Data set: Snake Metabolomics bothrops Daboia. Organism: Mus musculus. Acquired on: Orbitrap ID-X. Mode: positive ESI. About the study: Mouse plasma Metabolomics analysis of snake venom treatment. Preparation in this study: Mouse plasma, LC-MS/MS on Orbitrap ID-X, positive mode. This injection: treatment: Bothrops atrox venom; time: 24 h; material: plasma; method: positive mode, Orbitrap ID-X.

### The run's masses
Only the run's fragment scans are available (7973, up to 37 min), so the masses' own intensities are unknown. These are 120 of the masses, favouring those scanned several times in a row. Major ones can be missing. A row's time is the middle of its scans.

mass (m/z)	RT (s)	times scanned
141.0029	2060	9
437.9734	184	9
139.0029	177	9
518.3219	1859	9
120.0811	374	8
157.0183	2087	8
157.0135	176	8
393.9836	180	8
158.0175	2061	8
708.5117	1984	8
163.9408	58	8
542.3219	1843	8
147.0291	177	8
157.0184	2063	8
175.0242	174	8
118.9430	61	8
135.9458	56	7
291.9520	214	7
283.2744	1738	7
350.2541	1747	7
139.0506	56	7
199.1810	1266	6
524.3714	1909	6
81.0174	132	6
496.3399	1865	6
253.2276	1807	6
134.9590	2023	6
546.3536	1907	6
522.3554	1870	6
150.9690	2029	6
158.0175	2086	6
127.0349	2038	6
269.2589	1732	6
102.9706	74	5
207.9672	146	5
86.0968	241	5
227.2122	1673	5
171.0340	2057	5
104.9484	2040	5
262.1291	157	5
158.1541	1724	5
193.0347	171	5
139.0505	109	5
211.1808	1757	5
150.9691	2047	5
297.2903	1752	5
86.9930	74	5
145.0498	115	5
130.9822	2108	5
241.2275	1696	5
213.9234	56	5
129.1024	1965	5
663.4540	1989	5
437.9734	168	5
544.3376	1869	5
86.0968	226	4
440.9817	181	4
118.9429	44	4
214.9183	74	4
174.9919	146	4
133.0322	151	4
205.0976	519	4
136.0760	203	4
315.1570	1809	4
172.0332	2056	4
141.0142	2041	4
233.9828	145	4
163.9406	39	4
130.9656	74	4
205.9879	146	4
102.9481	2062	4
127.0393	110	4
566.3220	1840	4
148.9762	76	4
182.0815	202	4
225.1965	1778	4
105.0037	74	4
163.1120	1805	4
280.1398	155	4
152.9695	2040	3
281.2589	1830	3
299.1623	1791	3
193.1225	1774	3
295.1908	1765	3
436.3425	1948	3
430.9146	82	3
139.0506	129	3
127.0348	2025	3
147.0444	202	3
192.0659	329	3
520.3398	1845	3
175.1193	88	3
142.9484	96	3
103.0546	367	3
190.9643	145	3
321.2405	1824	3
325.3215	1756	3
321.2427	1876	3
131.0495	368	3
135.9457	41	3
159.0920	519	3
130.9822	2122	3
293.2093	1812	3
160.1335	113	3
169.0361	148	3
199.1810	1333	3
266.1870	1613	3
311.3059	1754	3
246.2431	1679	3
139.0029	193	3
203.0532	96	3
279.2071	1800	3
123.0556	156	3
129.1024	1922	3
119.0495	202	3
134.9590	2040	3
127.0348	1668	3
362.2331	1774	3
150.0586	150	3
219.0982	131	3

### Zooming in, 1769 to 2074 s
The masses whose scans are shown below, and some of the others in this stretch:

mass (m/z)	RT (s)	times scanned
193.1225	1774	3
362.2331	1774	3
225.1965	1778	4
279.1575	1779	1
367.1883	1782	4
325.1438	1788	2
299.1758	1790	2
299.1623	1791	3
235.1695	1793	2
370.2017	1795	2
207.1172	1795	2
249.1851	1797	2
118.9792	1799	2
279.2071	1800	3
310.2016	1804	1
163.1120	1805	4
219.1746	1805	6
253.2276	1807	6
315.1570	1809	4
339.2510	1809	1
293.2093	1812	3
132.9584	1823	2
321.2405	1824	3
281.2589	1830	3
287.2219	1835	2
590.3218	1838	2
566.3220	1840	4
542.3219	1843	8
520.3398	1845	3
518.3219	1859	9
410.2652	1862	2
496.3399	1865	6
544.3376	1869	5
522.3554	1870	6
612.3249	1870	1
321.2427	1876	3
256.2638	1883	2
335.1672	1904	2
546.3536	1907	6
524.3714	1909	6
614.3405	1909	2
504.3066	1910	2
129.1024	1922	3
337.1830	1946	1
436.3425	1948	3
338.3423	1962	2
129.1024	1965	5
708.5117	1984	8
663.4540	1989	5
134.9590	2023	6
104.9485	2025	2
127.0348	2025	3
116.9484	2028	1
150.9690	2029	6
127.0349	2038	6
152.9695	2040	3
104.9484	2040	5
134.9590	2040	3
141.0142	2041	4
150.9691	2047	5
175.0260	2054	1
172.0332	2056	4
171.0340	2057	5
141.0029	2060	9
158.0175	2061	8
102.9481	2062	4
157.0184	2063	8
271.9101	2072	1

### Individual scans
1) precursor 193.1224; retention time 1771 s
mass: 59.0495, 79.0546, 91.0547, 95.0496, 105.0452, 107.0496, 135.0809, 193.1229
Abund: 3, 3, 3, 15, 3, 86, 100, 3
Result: The ion is C12H17O2+.

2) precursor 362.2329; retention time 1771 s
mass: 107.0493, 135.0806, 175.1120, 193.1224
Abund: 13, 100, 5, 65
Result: The ion is C21H32NO4+.

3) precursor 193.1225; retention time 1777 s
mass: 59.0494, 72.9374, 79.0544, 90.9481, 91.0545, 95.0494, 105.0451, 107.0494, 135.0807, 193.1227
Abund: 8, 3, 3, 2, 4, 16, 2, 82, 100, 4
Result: Fragments: 135.0807 C9H11O+, 107.0494 C7H7O+. The ion is C12H17O2+.

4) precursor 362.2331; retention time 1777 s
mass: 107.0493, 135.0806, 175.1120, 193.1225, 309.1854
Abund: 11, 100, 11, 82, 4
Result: [M+NH4]+, C21H28O4, CC(O)COc1ccc(C(C)(C)c2ccc(OCC(C)O)cc2)cc1, Bisphenol A bis(2-hydroxypropyl) ether [level 2]

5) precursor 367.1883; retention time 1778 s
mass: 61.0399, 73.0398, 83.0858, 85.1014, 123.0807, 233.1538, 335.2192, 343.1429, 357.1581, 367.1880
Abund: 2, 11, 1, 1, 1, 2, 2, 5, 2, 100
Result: The ion is C21H28NaO4+. Another ion of the same compound would help confirm this.

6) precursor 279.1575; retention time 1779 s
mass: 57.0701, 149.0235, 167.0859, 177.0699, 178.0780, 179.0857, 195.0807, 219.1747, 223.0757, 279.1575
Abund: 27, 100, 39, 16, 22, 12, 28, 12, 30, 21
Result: Unassigned.

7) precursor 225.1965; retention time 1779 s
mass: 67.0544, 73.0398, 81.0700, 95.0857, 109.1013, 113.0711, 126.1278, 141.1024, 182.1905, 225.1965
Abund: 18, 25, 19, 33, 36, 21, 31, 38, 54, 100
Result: Ion C13H25N2O+, likely [M+H]+ of C13H24N2O; structure open.

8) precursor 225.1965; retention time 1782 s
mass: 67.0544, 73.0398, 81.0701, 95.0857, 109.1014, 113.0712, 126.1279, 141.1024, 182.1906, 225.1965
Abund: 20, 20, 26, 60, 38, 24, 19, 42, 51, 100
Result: Fragment formulas: 182.1906 C12H24N+, 95.0857 C7H11+. Ion C13H25N2O+, likely [M+H]+ of C13H24N2O; structure open.

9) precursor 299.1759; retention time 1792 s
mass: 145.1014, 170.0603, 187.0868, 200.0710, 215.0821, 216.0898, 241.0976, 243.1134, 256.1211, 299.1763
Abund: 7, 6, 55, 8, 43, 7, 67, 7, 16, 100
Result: Peaks explained: 243.1134 C14H15N2O2+, 241.0976 C14H13N2O2+, 215.0821 C12H11N2O2+, 200.0710 C12H10NO2+, 187.0868 C11H11N2O+, 170.0603 C11H8NO+. Neutral formula C18H22N2O2 ([M+H]+); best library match 6PPD-quinone, SMILES CC(C)CC(C)NC1=CC(=O)C(Nc2ccccc2)=CC1=O.

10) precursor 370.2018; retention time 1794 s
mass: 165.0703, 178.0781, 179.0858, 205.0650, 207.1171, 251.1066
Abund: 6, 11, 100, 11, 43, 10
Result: Assigned product ions: 251.1066 C17H15O2+, 207.1171 C16H15+, 179.0858 C14H11+, 165.0703 C13H9+. The ion is C22H28NO4+.

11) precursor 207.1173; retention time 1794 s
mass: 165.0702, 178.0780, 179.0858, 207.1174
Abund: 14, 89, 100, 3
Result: Fragment formulas: 179.0858 C14H11+, 165.0702 C13H9+. The ion is C16H15+.

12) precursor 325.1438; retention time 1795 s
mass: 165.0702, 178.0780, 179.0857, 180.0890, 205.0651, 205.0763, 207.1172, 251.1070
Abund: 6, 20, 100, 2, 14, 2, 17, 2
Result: Ion C20H21O4+, likely [M+H]+ of C20H20O4; structure open.

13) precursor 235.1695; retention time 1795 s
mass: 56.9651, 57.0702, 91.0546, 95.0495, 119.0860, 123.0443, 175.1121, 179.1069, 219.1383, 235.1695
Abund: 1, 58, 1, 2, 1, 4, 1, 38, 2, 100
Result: Fragments: 179.1069 C11H15O2+, 57.0702 C4H9+. [M+H]+, C15H22O2, CC(C)(C)c1cc(C=O)cc(C(C)(C)C)c1O, 3,5-Ditert-butyl-4-hydroxybenzaldehyde [level 2] The isomer Petasol (C=C(C)C1CC2(C)C(=CC1=O)CCC(O)C2C) fits about as well.

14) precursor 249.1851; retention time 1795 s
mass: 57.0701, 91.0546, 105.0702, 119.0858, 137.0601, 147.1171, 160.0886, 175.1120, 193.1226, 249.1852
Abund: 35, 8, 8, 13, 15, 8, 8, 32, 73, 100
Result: Fragments: 193.1226 C12H17O2+, 175.1120 C12H15O+, 57.0701 C4H9+. The ion is C16H25O2+.

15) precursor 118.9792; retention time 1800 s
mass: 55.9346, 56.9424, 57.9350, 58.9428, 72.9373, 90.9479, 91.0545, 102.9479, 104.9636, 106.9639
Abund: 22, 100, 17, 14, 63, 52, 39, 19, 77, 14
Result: Likely inorganic or metal-containing ion.

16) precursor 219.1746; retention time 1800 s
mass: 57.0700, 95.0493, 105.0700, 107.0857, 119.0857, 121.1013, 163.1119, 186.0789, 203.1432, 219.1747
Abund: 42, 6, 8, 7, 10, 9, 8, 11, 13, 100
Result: Fragment formulas: 203.1432 C14H19O+, 163.1119 C11H15O+, 121.1013 C9H13+, 119.0857 C9H11+, 105.0700 C8H9+, 57.0700 C4H9+. The ion is C15H23O+. Possibly formed in the source.

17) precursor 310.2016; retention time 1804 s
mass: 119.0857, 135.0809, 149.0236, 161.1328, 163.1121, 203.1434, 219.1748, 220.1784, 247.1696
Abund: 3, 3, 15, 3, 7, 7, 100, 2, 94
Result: Ion C17H28NO4+, likely [M+NH4]+ of C17H24O4; structure open.
Possible structures for C17H24O4 [M+NH4]+ (probability): CC(C)(C)c1cc(COC=O)cc(C(C)(C)C)c1OC=O (in silico), p=17%; something else, p=83%

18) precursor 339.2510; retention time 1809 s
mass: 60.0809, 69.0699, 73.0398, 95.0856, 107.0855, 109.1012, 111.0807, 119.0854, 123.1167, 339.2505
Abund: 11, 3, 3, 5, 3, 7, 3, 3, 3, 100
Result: Unassigned.

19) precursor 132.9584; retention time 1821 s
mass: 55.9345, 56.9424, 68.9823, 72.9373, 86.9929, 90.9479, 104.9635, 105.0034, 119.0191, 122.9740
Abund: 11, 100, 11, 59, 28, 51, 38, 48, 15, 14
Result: Likely inorganic or metal-containing ion.

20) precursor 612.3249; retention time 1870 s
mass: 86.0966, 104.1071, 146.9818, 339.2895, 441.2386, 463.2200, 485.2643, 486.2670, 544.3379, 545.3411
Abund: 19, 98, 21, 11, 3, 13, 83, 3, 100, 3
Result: No annotation.

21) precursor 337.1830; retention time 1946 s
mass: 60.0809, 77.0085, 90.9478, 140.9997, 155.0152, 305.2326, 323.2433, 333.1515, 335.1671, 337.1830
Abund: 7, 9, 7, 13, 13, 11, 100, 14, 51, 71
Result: Likely iron adduct ion: FeC18H33O2+.

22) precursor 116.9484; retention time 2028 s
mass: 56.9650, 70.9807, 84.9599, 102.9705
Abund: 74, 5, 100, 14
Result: Likely inorganic or metal-containing ion.

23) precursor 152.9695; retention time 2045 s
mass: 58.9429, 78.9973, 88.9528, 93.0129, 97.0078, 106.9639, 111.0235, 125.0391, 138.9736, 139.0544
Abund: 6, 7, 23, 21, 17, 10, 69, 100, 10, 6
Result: Losses from the precursor: CH2O2 to 106.9639, CH2O2 + H2O to 88.9528.

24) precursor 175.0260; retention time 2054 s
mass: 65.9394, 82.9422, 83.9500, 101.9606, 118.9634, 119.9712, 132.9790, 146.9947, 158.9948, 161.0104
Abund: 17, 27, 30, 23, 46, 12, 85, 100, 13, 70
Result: Likely inorganic or metal-containing ion.

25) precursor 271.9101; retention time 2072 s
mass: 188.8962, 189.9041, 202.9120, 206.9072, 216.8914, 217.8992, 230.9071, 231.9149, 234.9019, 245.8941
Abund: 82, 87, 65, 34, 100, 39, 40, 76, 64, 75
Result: Likely inorganic or metal-containing ion.

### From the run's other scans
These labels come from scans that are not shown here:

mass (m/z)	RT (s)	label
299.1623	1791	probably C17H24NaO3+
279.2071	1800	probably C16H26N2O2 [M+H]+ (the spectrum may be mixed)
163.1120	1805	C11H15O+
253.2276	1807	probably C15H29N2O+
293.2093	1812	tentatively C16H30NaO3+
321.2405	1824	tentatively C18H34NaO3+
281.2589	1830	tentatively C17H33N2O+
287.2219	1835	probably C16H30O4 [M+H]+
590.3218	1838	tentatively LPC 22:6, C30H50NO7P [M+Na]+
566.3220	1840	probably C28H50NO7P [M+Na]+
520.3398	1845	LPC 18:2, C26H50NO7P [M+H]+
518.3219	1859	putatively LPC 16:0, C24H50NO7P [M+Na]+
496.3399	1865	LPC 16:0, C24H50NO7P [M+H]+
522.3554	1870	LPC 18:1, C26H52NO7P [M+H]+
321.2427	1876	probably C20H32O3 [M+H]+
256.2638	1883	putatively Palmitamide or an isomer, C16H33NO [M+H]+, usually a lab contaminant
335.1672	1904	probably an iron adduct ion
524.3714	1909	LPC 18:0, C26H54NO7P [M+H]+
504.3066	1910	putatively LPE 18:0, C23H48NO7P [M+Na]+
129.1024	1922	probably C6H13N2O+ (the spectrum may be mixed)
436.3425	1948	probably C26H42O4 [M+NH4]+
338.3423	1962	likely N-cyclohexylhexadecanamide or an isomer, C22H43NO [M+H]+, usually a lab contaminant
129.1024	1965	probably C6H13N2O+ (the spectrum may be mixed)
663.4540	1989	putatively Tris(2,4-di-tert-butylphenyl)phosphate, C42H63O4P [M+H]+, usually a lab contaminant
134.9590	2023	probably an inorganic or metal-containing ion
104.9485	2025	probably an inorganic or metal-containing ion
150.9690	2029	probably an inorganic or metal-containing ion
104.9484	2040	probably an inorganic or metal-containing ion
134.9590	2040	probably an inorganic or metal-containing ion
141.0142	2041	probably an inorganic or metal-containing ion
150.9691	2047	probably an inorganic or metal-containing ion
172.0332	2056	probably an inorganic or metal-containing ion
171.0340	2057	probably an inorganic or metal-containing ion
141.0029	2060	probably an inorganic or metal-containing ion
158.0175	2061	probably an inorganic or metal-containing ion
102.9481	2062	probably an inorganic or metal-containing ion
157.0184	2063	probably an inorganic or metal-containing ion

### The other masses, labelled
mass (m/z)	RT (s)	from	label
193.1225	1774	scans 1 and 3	C12H17O2+
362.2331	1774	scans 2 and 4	putatively Bisphenol A bis(2-hydroxypropyl) ether, C21H28O4 [M+NH4]+
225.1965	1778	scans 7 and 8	probably C13H24N2O [M+H]+
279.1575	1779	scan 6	not assigned
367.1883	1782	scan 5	probably C21H28NaO4+
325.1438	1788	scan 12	probably C20H20O4 [M+H]+
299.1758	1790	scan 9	putatively 6PPD-quinone, C18H22N2O2 [M+H]+, usually a lab contaminant
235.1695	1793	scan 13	putatively 3,5-Ditert-butyl-4-hydroxybenzaldehyde or an isomer, C15H22O2 [M+H]+, usually a lab contaminant
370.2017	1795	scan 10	C22H28NO4+
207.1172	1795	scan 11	C16H15+
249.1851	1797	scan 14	C16H25O2+
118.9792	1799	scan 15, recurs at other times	probably an inorganic or metal-containing ion (perhaps background, or a peak's tail)
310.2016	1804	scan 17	probably C17H24O4 [M+NH4]+
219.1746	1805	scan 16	C15H23O+
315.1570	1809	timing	probably [M+Na]+ of the molecule that gives 310.2016 (C17H24O4)
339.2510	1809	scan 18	not assigned
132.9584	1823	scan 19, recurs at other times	probably an inorganic or metal-containing ion (perhaps background, or a peak's tail)
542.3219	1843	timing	probably [M+Na]+ of the molecule that gives 520.3398 (LPC 18:2)
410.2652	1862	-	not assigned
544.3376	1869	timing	probably [M+Na]+ of the molecule that gives 522.3554 (LPC 18:1)
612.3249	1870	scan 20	not assigned
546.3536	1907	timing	probably [M+Na]+ of the molecule that gives 524.3714 (LPC 18:0)
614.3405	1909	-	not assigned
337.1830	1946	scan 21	probably an iron adduct ion
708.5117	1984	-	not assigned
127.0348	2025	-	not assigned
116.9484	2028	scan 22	probably an inorganic or metal-containing ion
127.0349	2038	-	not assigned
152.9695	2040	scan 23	not assigned
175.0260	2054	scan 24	probably an inorganic or metal-containing ion
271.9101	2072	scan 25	probably an inorganic or metal-containing ion

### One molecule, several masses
- At 1804 s, 2 masses probably come from one molecule, C17H24O4: 310.2016 [M+NH4]+ and 315.1570 [M+Na]+.
- At 1845 s, 2 masses probably come from one molecule, LPC 18:2 (C26H50NO7P): 520.3398 [M+H]+ and 542.3219 [M+Na]+.
- At 1870 s, 2 masses probably come from one molecule, LPC 18:1 (C26H52NO7P): 522.3554 [M+H]+ and 544.3376 [M+Na]+.
- At 1909 s, 2 masses probably come from one molecule, LPC 18:0 (C26H54NO7P): 524.3714 [M+H]+ and 546.3536 [M+Na]+.